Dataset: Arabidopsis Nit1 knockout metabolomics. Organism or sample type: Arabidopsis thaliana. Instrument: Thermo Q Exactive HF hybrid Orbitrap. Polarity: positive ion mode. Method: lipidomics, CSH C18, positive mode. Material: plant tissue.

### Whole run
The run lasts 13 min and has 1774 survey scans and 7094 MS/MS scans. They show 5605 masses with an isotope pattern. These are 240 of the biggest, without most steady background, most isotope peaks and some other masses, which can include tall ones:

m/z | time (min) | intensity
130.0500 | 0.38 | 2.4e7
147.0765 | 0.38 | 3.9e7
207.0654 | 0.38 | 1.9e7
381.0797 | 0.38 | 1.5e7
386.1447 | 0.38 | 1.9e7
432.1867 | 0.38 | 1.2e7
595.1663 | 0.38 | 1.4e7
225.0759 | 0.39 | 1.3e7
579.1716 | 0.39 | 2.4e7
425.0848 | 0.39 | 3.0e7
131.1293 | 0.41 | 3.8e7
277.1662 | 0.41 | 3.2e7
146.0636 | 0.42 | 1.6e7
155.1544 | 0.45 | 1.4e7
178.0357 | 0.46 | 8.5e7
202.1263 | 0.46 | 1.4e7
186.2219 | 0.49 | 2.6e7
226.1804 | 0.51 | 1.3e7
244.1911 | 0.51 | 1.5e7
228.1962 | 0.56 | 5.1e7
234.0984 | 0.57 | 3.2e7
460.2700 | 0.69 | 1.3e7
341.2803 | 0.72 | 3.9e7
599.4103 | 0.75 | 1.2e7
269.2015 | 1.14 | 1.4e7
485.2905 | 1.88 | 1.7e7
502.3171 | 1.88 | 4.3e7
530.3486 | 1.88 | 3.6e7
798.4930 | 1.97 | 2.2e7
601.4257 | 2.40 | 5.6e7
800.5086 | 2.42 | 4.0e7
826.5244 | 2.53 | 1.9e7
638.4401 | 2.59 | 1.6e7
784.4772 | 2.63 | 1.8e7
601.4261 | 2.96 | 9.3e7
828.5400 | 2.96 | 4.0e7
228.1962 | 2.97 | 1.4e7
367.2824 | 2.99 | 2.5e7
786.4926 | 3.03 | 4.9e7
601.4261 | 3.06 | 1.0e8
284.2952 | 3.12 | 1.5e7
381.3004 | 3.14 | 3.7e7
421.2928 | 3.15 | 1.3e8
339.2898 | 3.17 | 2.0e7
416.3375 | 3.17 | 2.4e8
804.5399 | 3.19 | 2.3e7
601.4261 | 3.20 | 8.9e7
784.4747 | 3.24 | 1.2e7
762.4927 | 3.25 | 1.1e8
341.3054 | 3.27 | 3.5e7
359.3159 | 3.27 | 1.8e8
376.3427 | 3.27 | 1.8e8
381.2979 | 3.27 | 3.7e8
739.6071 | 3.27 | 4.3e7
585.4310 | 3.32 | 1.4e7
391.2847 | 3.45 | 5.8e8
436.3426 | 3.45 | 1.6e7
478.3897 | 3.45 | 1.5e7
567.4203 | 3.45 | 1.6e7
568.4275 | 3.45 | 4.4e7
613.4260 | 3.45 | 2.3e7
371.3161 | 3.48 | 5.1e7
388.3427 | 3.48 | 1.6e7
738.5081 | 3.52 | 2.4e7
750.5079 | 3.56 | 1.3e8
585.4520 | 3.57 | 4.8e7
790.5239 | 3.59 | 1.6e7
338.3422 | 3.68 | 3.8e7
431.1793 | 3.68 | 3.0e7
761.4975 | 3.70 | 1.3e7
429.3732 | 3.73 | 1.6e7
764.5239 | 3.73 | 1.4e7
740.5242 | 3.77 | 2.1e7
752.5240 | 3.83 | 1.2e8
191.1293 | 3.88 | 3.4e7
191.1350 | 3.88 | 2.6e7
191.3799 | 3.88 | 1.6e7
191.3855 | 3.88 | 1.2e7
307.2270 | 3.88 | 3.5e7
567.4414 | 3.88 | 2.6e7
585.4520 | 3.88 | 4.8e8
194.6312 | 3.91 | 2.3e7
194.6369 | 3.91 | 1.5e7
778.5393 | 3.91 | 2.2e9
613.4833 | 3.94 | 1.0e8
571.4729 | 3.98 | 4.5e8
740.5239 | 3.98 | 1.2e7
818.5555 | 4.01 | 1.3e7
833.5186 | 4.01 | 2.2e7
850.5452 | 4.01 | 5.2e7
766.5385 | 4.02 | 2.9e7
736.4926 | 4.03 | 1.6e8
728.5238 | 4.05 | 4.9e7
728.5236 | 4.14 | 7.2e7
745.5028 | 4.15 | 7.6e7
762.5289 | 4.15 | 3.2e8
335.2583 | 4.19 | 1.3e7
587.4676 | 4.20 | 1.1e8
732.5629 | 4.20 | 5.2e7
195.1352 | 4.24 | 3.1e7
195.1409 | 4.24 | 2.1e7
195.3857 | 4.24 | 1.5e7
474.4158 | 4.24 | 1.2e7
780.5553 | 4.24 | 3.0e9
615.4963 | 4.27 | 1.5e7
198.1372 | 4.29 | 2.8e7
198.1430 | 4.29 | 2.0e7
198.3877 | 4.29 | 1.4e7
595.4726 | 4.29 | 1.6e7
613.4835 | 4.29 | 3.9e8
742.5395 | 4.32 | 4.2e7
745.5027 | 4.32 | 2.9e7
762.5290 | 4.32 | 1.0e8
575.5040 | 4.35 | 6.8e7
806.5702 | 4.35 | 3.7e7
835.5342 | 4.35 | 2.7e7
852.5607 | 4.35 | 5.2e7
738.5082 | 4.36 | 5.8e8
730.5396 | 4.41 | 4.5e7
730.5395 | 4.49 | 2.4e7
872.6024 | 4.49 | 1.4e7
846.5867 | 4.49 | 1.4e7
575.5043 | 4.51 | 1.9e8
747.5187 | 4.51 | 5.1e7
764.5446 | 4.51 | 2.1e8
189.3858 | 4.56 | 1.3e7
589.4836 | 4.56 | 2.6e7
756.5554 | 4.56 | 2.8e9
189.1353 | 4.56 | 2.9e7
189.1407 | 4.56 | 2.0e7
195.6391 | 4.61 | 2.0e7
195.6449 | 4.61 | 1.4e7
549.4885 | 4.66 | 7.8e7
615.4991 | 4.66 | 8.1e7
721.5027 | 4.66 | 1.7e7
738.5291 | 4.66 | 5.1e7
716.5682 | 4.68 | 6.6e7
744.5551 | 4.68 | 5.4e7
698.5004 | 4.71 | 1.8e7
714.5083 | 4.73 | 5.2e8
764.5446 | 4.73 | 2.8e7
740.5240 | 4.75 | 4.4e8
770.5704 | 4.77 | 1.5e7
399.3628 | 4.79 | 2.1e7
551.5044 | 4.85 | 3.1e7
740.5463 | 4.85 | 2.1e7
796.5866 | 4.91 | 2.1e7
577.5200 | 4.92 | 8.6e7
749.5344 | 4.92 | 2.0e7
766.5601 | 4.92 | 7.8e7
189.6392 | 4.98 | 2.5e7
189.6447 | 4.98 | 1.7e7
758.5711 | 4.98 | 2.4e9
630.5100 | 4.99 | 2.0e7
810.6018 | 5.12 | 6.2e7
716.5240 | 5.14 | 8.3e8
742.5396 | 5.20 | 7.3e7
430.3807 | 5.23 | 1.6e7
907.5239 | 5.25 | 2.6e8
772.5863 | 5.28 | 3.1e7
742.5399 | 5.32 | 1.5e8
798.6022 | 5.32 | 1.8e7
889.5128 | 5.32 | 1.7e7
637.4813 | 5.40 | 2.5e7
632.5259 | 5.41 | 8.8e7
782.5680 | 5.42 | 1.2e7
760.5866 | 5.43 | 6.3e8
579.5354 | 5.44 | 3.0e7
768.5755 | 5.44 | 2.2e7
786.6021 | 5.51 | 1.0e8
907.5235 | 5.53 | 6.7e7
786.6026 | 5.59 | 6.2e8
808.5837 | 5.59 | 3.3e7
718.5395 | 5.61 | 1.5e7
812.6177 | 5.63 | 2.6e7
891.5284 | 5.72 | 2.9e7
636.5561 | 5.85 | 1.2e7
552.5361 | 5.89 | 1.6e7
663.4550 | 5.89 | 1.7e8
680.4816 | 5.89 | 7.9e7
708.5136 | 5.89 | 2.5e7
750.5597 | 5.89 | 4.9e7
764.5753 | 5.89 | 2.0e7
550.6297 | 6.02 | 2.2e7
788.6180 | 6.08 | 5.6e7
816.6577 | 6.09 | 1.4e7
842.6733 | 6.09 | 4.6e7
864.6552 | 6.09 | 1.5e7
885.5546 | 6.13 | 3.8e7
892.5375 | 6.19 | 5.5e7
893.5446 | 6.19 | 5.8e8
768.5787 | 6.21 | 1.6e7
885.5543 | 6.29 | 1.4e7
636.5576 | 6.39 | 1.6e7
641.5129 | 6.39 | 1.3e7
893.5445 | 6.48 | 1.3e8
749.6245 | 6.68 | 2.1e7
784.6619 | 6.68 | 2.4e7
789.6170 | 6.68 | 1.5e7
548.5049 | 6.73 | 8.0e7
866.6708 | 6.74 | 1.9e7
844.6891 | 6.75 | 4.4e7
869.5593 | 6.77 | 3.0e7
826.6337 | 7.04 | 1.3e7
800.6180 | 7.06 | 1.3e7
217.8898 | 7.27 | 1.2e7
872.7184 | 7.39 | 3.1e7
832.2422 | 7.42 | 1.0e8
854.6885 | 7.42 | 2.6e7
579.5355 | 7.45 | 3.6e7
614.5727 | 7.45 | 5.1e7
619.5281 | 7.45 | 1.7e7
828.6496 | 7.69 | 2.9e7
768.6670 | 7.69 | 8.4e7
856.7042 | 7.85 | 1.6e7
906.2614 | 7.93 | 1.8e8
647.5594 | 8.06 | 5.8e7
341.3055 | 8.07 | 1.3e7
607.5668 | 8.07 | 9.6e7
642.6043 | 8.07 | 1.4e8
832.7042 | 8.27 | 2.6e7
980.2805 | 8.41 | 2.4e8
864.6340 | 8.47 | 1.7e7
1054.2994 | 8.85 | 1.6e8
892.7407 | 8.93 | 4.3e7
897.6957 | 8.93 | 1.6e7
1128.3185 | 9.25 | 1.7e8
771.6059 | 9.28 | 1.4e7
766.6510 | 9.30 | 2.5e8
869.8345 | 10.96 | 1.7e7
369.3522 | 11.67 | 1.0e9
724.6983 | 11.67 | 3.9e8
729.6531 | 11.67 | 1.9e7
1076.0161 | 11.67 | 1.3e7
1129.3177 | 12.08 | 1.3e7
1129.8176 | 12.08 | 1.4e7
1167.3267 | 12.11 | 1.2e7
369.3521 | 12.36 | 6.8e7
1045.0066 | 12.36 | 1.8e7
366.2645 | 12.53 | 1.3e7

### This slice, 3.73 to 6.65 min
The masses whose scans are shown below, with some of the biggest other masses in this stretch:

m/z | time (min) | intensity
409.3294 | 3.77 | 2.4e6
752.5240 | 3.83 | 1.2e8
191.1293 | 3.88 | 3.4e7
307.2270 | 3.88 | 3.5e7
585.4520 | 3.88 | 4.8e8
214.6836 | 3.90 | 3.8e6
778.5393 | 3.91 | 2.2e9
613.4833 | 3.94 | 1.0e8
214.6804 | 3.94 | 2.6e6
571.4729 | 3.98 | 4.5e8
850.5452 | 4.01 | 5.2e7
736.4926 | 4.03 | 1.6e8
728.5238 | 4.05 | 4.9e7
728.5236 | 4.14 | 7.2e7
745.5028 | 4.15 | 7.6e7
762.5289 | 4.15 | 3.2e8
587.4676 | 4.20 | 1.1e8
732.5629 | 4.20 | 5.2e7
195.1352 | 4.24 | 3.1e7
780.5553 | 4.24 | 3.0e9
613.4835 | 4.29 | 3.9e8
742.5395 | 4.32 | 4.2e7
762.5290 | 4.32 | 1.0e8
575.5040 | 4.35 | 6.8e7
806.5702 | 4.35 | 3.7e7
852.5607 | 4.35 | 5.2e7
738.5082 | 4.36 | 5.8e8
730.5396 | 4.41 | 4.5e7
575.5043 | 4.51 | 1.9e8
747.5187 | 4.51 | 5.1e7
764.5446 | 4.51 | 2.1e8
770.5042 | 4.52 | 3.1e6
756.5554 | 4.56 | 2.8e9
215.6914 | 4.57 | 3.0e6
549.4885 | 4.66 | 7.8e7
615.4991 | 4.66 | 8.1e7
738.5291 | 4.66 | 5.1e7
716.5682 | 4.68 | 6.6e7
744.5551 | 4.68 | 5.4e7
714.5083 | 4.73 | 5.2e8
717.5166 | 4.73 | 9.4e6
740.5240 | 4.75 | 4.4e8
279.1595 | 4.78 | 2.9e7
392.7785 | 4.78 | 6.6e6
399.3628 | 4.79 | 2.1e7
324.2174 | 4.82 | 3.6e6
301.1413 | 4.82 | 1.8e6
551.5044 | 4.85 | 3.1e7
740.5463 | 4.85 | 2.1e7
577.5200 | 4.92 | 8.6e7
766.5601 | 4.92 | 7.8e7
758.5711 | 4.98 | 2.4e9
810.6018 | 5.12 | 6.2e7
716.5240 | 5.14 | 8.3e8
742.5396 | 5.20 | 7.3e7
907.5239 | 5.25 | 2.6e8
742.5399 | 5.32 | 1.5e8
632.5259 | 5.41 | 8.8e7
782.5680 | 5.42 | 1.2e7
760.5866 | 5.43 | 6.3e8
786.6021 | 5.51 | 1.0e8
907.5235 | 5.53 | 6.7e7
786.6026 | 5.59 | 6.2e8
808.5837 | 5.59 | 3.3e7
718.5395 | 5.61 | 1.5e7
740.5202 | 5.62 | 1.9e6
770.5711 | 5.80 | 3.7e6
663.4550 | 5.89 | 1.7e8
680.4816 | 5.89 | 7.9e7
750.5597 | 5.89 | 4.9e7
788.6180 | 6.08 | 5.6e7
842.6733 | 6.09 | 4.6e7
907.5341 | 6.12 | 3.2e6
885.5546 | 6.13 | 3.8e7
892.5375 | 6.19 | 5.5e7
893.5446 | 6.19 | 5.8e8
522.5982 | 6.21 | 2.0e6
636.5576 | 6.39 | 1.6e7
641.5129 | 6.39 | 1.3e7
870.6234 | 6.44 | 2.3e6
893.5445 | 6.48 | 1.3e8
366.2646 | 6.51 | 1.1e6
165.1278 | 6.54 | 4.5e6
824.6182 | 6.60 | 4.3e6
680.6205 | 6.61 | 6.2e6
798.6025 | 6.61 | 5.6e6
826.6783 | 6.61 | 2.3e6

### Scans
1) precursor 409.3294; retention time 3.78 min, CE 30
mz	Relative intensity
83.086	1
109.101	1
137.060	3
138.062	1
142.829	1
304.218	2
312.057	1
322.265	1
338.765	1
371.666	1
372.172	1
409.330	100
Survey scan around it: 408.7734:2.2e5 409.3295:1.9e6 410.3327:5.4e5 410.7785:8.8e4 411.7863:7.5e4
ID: Low-mass fragments fit 109.101 C8H13+, 83.086 C6H11+.

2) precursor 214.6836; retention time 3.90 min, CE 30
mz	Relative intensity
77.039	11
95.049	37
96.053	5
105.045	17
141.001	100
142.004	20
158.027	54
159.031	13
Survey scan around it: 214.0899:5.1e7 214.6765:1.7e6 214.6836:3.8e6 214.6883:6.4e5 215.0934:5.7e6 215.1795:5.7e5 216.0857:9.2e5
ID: Unknown. The spectrum may be mixed.

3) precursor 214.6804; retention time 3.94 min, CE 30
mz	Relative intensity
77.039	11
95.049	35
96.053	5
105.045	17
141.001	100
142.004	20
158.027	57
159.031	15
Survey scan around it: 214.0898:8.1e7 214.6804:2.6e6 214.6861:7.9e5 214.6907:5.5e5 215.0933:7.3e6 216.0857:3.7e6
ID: Unknown. The spectrum may be mixed.

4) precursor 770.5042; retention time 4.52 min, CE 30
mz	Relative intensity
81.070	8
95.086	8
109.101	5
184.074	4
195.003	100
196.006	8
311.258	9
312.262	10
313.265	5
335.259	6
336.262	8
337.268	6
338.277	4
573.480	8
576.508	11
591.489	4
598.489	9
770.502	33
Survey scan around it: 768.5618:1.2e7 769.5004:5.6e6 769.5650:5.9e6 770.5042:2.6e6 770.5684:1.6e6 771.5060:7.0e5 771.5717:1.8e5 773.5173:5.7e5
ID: Ion formula probably C40H75NaO10P+.

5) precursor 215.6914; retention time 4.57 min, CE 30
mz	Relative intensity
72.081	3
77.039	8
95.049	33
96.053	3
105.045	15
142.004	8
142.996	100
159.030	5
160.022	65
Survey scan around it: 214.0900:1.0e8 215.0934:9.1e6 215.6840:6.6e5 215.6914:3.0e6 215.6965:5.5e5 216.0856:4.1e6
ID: Unknown. The spectrum may be mixed.

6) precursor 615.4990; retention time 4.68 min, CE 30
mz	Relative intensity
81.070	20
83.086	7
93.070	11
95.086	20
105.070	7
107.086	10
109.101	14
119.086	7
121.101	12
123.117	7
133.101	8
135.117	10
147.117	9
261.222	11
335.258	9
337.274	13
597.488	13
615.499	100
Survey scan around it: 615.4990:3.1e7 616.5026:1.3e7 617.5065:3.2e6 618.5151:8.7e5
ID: Ion formula probably C39H67O5+.
Peaks:
  m/z 81.070 C6H9+
  m/z 83.086 C6H11+
  m/z 93.070 C7H9+
  m/z 95.086 C7H11+
  m/z 105.070 C8H9+
  m/z 107.086 C8H11+
  m/z 109.101 C8H13+
  m/z 119.086 C9H11+
  m/z 121.101 C9H13+
  m/z 123.117 C9H15+
  m/z 133.101 C10H13+
  m/z 135.117 C10H15+
  m/z 147.117 C11H15+
  m/z 261.222 C18H29O+
  m/z 335.258 C21H35O3+
  m/z 337.274 C21H37O3+
  m/z 597.488 C39H65O4+ (H2O lost)
  m/z 615.499 C39H67O5+ (precursor)

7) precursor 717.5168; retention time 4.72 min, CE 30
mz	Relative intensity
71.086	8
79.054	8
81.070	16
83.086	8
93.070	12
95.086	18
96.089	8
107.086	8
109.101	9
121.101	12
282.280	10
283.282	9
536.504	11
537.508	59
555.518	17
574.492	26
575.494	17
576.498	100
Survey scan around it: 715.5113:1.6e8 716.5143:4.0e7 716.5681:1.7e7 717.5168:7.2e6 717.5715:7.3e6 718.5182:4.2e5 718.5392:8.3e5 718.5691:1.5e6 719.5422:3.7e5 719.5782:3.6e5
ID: Mass differences fit C2H8NO4P to 576.498. Low-mass fragments fit 121.101 C9H13+, 109.101 C8H13+, 107.086 C8H11+, 95.086 C7H11+, 93.070 C7H9+, 83.086 C6H11+, 81.070 C6H9+, 79.054 C6H7+, 71.086 C5H11+. The spectrum may be mixed.

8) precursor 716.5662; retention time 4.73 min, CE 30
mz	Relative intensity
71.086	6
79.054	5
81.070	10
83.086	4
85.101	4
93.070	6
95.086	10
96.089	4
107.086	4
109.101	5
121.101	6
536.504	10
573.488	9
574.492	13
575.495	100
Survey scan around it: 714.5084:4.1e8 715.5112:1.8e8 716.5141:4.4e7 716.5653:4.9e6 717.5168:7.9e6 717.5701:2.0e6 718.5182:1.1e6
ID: Composition C40H78NO9+; not identified further. This scan alone may not settle the call. The spectrum may be mixed.

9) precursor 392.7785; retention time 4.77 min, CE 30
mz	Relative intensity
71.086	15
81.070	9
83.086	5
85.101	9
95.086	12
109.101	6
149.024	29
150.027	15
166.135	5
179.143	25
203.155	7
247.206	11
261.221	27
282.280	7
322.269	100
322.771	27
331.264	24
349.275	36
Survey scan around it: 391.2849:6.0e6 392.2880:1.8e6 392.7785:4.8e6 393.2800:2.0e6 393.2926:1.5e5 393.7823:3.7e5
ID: Likely multiply charged ion. This ion alone may not settle the call.

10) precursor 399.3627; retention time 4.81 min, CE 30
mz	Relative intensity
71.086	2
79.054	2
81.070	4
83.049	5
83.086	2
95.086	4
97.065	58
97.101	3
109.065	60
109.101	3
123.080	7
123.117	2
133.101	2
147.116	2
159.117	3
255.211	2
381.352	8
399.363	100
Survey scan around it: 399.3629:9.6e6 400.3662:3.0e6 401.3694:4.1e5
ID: [M+H]+ of C28H46O; best candidate, uncertain: campest-4-en-3-one, CC(C)C(C)CCC(C)C1CCC2C3CCC4=CC(=O)CCC4(C)C3CCC12C.
Peaks:
  m/z 81.070 C6H9+
  m/z 83.049 C5H7O+
  m/z 83.086 C6H11+
  m/z 95.086 C7H11+
  m/z 97.065 C6H9O+
  m/z 97.101 C7H13+
  m/z 109.065 C7H9O+
  m/z 109.101 C8H13+
  m/z 123.080 C8H11O+
  m/z 159.117 C12H15+
  m/z 381.352 C28H45+ (H2O lost)
  m/z 399.363 C28H47O+ (precursor)
Chance of each structure for C28H46O [M+H]+:
  0.70 campest-4-en-3-one, CC(C)C(C)CCC(C)C1CCC2C3CCC4=CC(=O)CCC4(C)C3CCC12C
  0.03 CCC(C)CCCC(C)C1CCC2C3CCC4=CC(=O)CCC4(C)C3CCC12C
  0.27 not listed

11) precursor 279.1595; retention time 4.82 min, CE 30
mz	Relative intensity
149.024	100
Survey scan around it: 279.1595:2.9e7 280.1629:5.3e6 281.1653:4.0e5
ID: Tentatively Dibutyl phthalate, CCCCOC(=O)c1ccccc1C(=O)OCCCC or a related isomer (C16H22O4, [M+H]+).
Peaks:
  m/z 149.024 C8H5O3+ (C8H18O lost)
Chance of each structure for C16H22O4 [M+H]+:
  0.48 Dibutyl phthalate, CCCCOC(=O)c1ccccc1C(=O)OCCCC
  0.07 Diisobutyl phthalate, CC(C)COC(=O)c1ccccc1C(=O)OCC(C)C
  0.05 Octyl hydrogen phthalate, CCCCCCCCOC(=O)c1ccccc1C(=O)O
  0.40 not listed

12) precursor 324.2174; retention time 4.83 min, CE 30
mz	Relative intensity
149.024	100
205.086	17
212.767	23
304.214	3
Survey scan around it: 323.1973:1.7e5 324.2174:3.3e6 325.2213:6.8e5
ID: Composition C18H30NO4+; not identified further. This scan alone may not settle the call.
Peaks:
  m/z 149.024 C8H5O3+

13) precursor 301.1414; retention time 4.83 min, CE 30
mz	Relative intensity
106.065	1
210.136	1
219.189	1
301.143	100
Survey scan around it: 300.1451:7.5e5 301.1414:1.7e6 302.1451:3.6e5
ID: Composition C16H22NaO4+; not identified further. This ion alone may not settle the call.

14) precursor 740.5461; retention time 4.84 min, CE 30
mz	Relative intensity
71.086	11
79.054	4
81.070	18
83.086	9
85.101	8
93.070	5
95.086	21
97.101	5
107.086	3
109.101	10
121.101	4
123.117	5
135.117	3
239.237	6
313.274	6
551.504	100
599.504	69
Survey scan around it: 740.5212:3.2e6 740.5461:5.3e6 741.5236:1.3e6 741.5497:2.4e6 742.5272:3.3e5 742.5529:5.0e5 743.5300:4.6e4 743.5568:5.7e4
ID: Ion formula probably C38H79NO10P+. This ion alone may not settle the call.
Peaks:
  m/z 71.086 C5H11+
  m/z 79.054 C6H7+
  m/z 81.070 C6H9+
  m/z 83.086 C6H11+
  m/z 85.101 C6H13+
  m/z 93.070 C7H9+
  m/z 95.086 C7H11+
  m/z 97.101 C7H13+
  m/z 109.101 C8H13+
  m/z 121.101 C9H13+
  m/z 123.117 C9H15+
  m/z 239.237 C16H31O+
  m/z 313.274 C19H37O3+
  m/z 551.504 C35H67O4+

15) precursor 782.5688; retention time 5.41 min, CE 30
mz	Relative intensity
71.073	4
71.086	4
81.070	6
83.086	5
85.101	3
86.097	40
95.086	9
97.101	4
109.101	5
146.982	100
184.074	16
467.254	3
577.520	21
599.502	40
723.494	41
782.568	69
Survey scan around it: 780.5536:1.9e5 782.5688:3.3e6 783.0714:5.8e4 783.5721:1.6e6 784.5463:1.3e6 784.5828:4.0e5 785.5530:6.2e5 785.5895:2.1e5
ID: [M+Na]+ of PC 34:1, C42H82NO8P.
Peaks:
  m/z 81.070 C6H9+
  m/z 83.086 C6H11+
  m/z 86.097 C5H12N+
  m/z 95.086 C7H11+
  m/z 109.101 C8H13+
  m/z 146.982 C2H5NaO4P+
  m/z 577.520 C37H69O4+
  m/z 599.502 C37H68NaO4+ (C5H14NO4P lost)
  m/z 723.494 C39H73NaO8P+ (C3H9N lost)
  m/z 782.568 C42H82NNaO8P+ (precursor)

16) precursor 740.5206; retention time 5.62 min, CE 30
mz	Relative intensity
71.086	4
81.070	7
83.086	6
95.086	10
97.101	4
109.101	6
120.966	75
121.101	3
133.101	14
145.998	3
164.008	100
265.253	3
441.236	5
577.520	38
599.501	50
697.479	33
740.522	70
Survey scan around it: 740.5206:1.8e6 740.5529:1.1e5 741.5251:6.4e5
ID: Likely formula C39H76NO8P ([M+Na]+, ion C39H76NNaO8P+).
Peaks:
  m/z 71.086 C5H11+
  m/z 81.070 C6H9+
  m/z 83.086 C6H11+
  m/z 95.086 C7H11+
  m/z 97.101 C7H13+
  m/z 109.101 C8H13+
  m/z 133.101 C10H13+
  m/z 164.008 C2H8NNaO4P+
  m/z 577.520 C37H69O4+ (C2H7NNaO4P lost)
  m/z 599.501 C37H68NaO4+ (C2H8NO4P lost)
  m/z 697.479 C37H71NaO8P+ (C2H5N lost)
  m/z 740.522 C39H76NNaO8P+ (precursor)

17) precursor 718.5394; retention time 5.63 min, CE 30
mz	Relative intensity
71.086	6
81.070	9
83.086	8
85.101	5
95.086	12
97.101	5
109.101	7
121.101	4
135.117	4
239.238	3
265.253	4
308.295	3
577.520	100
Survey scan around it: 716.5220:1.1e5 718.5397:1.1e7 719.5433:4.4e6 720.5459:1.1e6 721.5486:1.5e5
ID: Elutes with scan 16, and the two masses fit one molecule, C39H76NO8P, as [M+Na]+ there and [M+H]+ here. PE 34:1, C39H76NO8P, [M+H]+; phosphatidylethanolamine by its class-specific fragments.
Peaks:
  m/z 71.086 C5H11+
  m/z 81.070 C6H9+
  m/z 83.086 C6H11+
  m/z 85.101 C6H13+
  m/z 95.086 C7H11+
  m/z 97.101 C7H13+
  m/z 109.101 C8H13+
  m/z 265.253 C18H33O+
  m/z 577.520 C37H69O4+ (C2H8NO4P lost)

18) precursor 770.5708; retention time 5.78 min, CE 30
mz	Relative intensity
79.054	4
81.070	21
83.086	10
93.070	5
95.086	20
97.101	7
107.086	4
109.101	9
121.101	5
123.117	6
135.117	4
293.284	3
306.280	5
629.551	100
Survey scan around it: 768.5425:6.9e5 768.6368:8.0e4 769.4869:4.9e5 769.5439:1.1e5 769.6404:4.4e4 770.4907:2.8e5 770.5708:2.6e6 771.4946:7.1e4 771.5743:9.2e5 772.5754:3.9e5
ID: [M+H]+ of PE 38:3, C43H80NO8P (rule-based lipid annotation).
Peaks:
  m/z 79.054 C6H7+
  m/z 81.070 C6H9+
  m/z 83.086 C6H11+
  m/z 93.070 C7H9+
  m/z 95.086 C7H11+
  m/z 97.101 C7H13+
  m/z 109.101 C8H13+
  m/z 121.101 C9H13+
  m/z 123.117 C9H15+
  m/z 135.117 C10H15+
  m/z 306.280 C20H36NO+
  m/z 629.551 C41H73O4+ (C2H8NO4P lost)

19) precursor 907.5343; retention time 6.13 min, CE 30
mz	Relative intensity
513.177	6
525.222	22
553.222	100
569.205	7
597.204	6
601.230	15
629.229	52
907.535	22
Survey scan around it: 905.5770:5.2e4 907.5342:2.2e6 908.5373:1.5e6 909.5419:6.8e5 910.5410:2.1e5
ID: Ion formula probably C55H72N4NaO6+.
Peaks:
  m/z 513.177 C28H25N4O6+
  m/z 553.222 C33H30N4NaO3+
  m/z 569.205 C34H30N2NaO5+
  m/z 907.535 C55H72N4NaO6+ (precursor)

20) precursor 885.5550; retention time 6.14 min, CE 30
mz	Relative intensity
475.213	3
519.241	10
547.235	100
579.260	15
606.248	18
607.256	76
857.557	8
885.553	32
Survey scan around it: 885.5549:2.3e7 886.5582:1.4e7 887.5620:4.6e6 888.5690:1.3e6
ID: Tentatively Pheophytin-b, C=Cc1c(C)c2cc3nc(c4c5[nH]c(cc6nc(cc1[nH]2)C(C=O)=C6CC)c(C)c5C(=O)C4C(=O)OC)C(CCC(=O)OCC=C(C)CCCC(C)CCCC(C)CCCC(C)C)C3C or a related isomer (C55H72N4O6, [M+H]+).
Peaks:
  m/z 519.241 C32H31N4O3+
  m/z 547.235 C33H31N4O4+
  m/z 579.260 C34H35N4O5+
  m/z 606.248 C35H34N4O6+•
  m/z 607.256 C35H35N4O6+
  m/z 857.557 C54H73N4O5+ (CO lost)
  m/z 885.553 C55H73N4O6+ (precursor)

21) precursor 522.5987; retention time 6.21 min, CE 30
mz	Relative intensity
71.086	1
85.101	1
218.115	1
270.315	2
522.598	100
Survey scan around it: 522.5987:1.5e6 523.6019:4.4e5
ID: Ion formula probably C36H76N+.
Peaks:
  m/z 71.086 C5H11+
  m/z 85.101 C6H13+
  m/z 270.315 C18H40N+
  m/z 522.598 C36H76N+ (precursor)

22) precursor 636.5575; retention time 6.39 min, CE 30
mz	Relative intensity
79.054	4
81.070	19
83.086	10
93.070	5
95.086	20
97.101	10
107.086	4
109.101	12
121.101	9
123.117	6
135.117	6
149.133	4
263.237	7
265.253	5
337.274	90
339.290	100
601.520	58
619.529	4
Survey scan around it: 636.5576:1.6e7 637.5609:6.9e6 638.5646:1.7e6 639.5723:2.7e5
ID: [M+NH4]+ of DG 18:1_18:2, C39H70O5 (rule-based lipid annotation).
Peaks:
  m/z 81.070 C6H9+
  m/z 83.086 C6H11+
  m/z 93.070 C7H9+
  m/z 95.086 C7H11+
  m/z 97.101 C7H13+
  m/z 107.086 C8H11+
  m/z 109.101 C8H13+
  m/z 121.101 C9H13+
  m/z 123.117 C9H15+
  m/z 135.117 C10H15+
  m/z 149.133 C11H17+
  m/z 263.237 C18H31O+
  m/z 265.253 C18H33O+
  m/z 337.274 C21H37O3+
  m/z 339.290 C21H39O3+
  m/z 601.520 C39H69O4+ (H2O + NH3 lost)
  m/z 619.529 C39H71O5+ (NH3 lost)

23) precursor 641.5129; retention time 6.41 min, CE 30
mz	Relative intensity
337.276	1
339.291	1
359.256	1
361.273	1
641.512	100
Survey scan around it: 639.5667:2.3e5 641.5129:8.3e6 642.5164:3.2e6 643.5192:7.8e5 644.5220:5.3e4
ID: Elutes with scan 22, and together they fit one molecule, C39H70O5, as [M+NH4]+ there and [M+Na]+ here. That would make the ion C39H70NaO5+.
Peaks:
  m/z 339.291 C21H39O3+
  m/z 359.256 C21H36NaO3+
  m/z 361.273 C21H38NaO3+
  m/z 641.512 C39H70NaO5+ (precursor)

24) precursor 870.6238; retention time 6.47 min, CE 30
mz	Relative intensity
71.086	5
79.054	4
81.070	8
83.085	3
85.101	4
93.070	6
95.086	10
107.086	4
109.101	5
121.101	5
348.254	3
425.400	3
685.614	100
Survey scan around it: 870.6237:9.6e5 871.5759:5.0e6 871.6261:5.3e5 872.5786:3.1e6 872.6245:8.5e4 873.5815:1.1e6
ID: Fragments are those of a phosphatidylserine. Mass fits PS 42:3, C48H88NO10P, as [M+H]+.
Peaks:
  m/z 71.086 C5H11+
  m/z 79.054 C6H7+
  m/z 81.070 C6H9+
  m/z 85.101 C6H13+
  m/z 93.070 C7H9+
  m/z 95.086 C7H11+
  m/z 109.101 C8H13+
  m/z 121.101 C9H13+
  m/z 685.614 C45H81O4+ (C3H8NO6P lost)

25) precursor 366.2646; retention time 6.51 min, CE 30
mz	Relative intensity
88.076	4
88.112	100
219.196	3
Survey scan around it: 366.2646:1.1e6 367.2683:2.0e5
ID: Ion formula probably C21H36NO4+.
Peaks:
  m/z 88.112 C5H14N+

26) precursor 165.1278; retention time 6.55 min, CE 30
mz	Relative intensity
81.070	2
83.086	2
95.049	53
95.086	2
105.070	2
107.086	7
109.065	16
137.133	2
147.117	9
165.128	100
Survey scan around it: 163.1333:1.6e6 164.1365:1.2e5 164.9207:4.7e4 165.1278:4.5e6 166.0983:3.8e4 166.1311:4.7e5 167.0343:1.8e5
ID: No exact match. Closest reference: Cashmeran, CC1C(C)(C)C2=C(C(=O)CCC2)C1(C)C ([M+H]+ 207.1743), shifted by -42.0470 (-C3H6). That gives C11H16O ([M+H]+). The scaffold is a hypothesis.
Peaks:
  m/z 81.070 C6H9+ (C5H8O lost)
  m/z 95.049 C6H7O+ (C5H10 lost)
  m/z 95.086 C7H11+ (C4H6O lost)
  m/z 105.070 C8H9+ (C3H8O lost)
  m/z 107.086 C8H11+ (C3H6O lost)
  m/z 109.065 C7H9O+ (C4H8 lost)
  m/z 147.117 C11H15+ (H2O lost)
  m/z 165.128 C11H17O+ (precursor)

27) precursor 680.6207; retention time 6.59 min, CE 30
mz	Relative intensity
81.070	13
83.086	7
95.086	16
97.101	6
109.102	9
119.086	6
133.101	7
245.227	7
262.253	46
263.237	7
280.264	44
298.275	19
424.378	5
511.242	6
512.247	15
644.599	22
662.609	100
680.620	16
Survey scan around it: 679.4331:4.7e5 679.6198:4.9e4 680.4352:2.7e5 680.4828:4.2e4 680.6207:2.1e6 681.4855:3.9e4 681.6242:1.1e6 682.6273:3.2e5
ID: Likely formula C42H81NO5 ([M+H]+, ion C42H82NO5+).
Peaks:
  m/z 81.070 C6H9+
  m/z 83.086 C6H11+
  m/z 95.086 C7H11+
  m/z 97.101 C7H13+
  m/z 109.102 C8H13+
  m/z 119.086 C9H11+
  m/z 133.101 C10H13+
  m/z 245.227 C18H29+
  m/z 262.253 C18H32N+
  m/z 263.237 C18H31O+
  m/z 280.264 C18H34NO+
  m/z 298.275 C18H36NO2+
  m/z 424.378 C26H50NO3+
  m/z 644.599 C42H78NO3+ (2 H2O lost)
  m/z 662.609 C42H80NO4+ (H2O lost)
  m/z 680.620 C42H82NO5+ (precursor)

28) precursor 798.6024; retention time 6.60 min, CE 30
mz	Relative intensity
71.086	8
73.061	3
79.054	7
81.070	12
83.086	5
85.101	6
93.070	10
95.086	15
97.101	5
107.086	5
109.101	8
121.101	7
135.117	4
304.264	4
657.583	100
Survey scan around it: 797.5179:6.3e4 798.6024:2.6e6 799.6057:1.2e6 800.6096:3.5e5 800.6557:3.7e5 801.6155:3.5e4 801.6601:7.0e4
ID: [M+H]+ of PE 40:3, C45H84NO8P (rule-based lipid annotation).
Peaks:
  m/z 71.086 C5H11+
  m/z 79.054 C6H7+
  m/z 81.070 C6H9+
  m/z 83.086 C6H11+
  m/z 85.101 C6H13+
  m/z 93.070 C7H9+
  m/z 95.086 C7H11+
  m/z 97.101 C7H13+
  m/z 107.086 C8H11+
  m/z 109.101 C8H13+
  m/z 121.101 C9H13+
  m/z 135.117 C10H15+
  m/z 304.264 C20H34NO+
  m/z 657.583 C43H77O4+ (C2H8NO4P lost)

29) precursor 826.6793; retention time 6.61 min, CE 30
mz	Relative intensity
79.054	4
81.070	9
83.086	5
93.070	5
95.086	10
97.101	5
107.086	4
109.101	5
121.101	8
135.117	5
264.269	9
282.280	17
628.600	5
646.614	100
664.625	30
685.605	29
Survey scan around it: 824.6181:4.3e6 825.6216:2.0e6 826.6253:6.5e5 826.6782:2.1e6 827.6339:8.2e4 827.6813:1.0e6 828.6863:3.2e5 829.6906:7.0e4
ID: Likely formula C48H93NO10 ([M+H-H2O]+, ion C48H92NO9+).
Peaks:
  m/z 79.054 C6H7+
  m/z 81.070 C6H9+
  m/z 83.086 C6H11+
  m/z 93.070 C7H9+
  m/z 95.086 C7H11+
  m/z 97.101 C7H13+
  m/z 109.101 C8H13+
  m/z 121.101 C9H13+
  m/z 135.117 C10H15+
  m/z 264.269 C18H34N+
  m/z 282.280 C18H36NO+
  m/z 646.614 C42H80NO3+ (C6H12O6 lost)
  m/z 664.625 C42H82NO4+ (C6H10O5 lost)

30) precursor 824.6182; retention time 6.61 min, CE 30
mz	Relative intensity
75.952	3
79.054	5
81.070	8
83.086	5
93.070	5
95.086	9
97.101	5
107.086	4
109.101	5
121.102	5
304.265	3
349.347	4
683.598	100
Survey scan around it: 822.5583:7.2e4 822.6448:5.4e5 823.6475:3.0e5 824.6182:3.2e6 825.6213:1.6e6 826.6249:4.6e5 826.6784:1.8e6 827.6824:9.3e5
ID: Level 3: PE 42:4 | C47H86NO8P | [M+H]+.
Peaks:
  m/z 79.054 C6H7+
  m/z 81.070 C6H9+
  m/z 83.086 C6H11+
  m/z 93.070 C7H9+
  m/z 95.086 C7H11+
  m/z 97.101 C7H13+
  m/z 109.101 C8H13+
  m/z 121.102 C9H13+
  m/z 349.347 C24H45O+
  m/z 683.598 C45H79O4+ (C2H8NO4P lost)

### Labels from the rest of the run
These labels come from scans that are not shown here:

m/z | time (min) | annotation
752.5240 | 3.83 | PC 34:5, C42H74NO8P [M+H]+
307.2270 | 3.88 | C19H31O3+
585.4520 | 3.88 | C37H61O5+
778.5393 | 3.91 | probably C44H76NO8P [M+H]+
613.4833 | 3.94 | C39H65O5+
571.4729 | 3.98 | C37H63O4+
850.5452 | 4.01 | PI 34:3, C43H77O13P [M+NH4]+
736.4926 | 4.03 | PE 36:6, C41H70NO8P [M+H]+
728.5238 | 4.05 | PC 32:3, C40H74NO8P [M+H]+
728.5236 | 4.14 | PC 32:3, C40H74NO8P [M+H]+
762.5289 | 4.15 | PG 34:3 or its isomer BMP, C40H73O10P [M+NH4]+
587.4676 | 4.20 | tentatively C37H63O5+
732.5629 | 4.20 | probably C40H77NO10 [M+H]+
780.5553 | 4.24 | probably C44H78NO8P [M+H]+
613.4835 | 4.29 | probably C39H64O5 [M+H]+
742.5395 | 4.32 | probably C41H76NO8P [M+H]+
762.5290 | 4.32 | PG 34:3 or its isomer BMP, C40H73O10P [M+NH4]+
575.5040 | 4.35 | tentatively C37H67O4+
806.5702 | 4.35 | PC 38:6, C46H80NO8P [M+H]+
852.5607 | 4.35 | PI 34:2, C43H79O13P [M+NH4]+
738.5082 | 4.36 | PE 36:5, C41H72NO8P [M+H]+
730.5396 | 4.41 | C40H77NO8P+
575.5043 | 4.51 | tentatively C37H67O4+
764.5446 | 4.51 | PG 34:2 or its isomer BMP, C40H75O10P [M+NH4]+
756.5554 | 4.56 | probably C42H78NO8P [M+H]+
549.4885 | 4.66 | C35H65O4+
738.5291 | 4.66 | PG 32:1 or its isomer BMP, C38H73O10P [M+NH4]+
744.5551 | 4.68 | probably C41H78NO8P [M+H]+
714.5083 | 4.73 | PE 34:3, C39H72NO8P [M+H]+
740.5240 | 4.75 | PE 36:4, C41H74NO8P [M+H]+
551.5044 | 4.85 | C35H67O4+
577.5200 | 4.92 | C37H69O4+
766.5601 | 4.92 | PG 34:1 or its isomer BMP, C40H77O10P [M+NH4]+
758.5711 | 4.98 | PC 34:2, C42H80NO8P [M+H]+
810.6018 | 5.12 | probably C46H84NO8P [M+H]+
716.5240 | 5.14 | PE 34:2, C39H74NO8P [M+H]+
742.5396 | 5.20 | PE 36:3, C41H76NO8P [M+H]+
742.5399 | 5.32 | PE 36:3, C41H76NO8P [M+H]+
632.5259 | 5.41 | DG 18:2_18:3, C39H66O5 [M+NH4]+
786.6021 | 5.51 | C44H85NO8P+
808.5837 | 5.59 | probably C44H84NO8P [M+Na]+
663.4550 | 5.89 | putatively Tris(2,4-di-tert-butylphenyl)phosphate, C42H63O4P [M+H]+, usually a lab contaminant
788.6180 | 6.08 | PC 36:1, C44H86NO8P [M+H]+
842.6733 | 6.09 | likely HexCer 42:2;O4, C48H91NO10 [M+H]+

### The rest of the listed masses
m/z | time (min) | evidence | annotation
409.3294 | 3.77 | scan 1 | not assigned
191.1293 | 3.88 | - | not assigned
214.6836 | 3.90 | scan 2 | not assigned
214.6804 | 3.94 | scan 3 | not assigned
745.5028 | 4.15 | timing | probably [M+H]+ of the molecule that gives 762.5289 (PG 34:3 or its isomer BMP)
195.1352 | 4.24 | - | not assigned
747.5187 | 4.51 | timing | probably [M+H]+ of the molecule that gives 764.5446 (PG 34:2 or its isomer BMP)
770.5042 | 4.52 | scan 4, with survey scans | probably an isotope peak of 769.5008
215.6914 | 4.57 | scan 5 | not assigned
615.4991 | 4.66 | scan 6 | tentatively C39H67O5+
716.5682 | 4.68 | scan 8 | probably C40H78NO9+ (the spectrum may be mixed)
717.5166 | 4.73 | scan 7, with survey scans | probably an isotope peak of 714.5083
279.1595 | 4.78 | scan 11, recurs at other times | tentatively Dibutyl phthalate or an isomer, C16H22O4 [M+H]+, usually a lab contaminant (perhaps background, or a peak's tail)
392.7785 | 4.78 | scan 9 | probably a multiply charged ion
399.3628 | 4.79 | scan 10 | tentatively campest-4-en-3-one, C28H46O [M+H]+
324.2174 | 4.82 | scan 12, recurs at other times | probably C18H30NO4+ (perhaps background, or a peak's tail)
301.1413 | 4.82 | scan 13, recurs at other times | probably C16H22NaO4+ (perhaps background, or a peak's tail)
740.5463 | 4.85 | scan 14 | tentatively C38H79NO10P+
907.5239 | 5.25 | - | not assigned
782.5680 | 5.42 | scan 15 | PC 34:1, C42H82NO8P [M+Na]+
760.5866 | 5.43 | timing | probably [M+H]+ of the molecule that gives 782.5680 (PC 34:1)
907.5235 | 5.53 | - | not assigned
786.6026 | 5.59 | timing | probably [M+H]+ of the molecule that gives 808.5837 (C44H84NO8P)
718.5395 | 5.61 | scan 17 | PE 34:1, C39H76NO8P [M+H]+
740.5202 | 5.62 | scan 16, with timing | probably [M+Na]+ of the molecule that gives 718.5395 (PE 34:1)
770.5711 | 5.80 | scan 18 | PE 38:3, C43H80NO8P [M+H]+
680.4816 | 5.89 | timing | probably [M+NH4]+ of the molecule that gives 663.4550 (putatively Tris(2,4-di-tert-butylphenyl)phosphate), usually a lab contaminant
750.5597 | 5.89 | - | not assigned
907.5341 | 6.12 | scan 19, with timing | probably [M+Na]+ of the molecule that gives 885.5546 (tentatively Pheophytin-b or an isomer)
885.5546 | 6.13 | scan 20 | tentatively Pheophytin-b or an isomer, C55H72N4O6 [M+H]+
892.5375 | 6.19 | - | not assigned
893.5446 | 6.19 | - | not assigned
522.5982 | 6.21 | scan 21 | tentatively C36H76N+
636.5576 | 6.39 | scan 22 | DG 18:1_18:2, C39H70O5 [M+NH4]+
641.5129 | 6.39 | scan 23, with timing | probably [M+Na]+ of the molecule that gives 636.5576 (DG 18:1_18:2)
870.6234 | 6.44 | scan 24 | PS 42:3, C48H88NO10P [M+H]+
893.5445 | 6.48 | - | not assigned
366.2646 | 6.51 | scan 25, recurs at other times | tentatively C21H36NO4+ (perhaps background, or a peak's tail)
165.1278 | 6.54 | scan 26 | probably C11H16O [M+H]+
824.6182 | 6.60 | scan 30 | PE 42:4, C47H86NO8P [M+H]+
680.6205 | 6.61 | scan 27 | probably C42H81NO5 [M+H]+
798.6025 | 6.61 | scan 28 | PE 40:3, C45H84NO8P [M+H]+
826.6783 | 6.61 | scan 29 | probably C48H93NO10 [M+H-H2O]+

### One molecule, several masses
- At 4.15 min, 2 masses probably come from one molecule, PG 34:3 or its isomer BMP (C40H73O10P): 762.5289 [M+NH4]+ and 745.5028 [M+H]+.
- At 4.51 min, 2 masses probably come from one molecule, PG 34:2 or its isomer BMP (C40H75O10P): 764.5446 [M+NH4]+ and 747.5187 [M+H]+.
- At 5.42 min, 2 masses probably come from one molecule, PC 34:1 (C42H82NO8P): 782.5680 [M+Na]+ and 760.5866 [M+H]+.
- At 5.59 min, 2 masses probably come from one molecule, C44H84NO8P: 808.5837 [M+Na]+ and 786.6026 [M+H]+.
- At 5.61 min, 2 masses probably come from one molecule, PE 34:1 (C39H76NO8P): 718.5395 [M+H]+ and 740.5202 [M+Na]+.
- At 5.89 min, 2 masses probably come from one molecule, putatively Tris(2,4-di-tert-butylphenyl)phosphate (C42H63O4P), usually a lab contaminant: 663.4550 [M+H]+ and 680.4816 [M+NH4]+.
- At 6.13 min, 2 masses probably come from one molecule, tentatively Pheophytin-b or an isomer (C55H72N4O6): 885.5546 [M+H]+ and 907.5341 [M+Na]+.
- At 6.39 min, 2 masses probably come from one molecule, DG 18:1_18:2 (C39H70O5): 636.5576 [M+NH4]+ and 641.5129 [M+Na]+.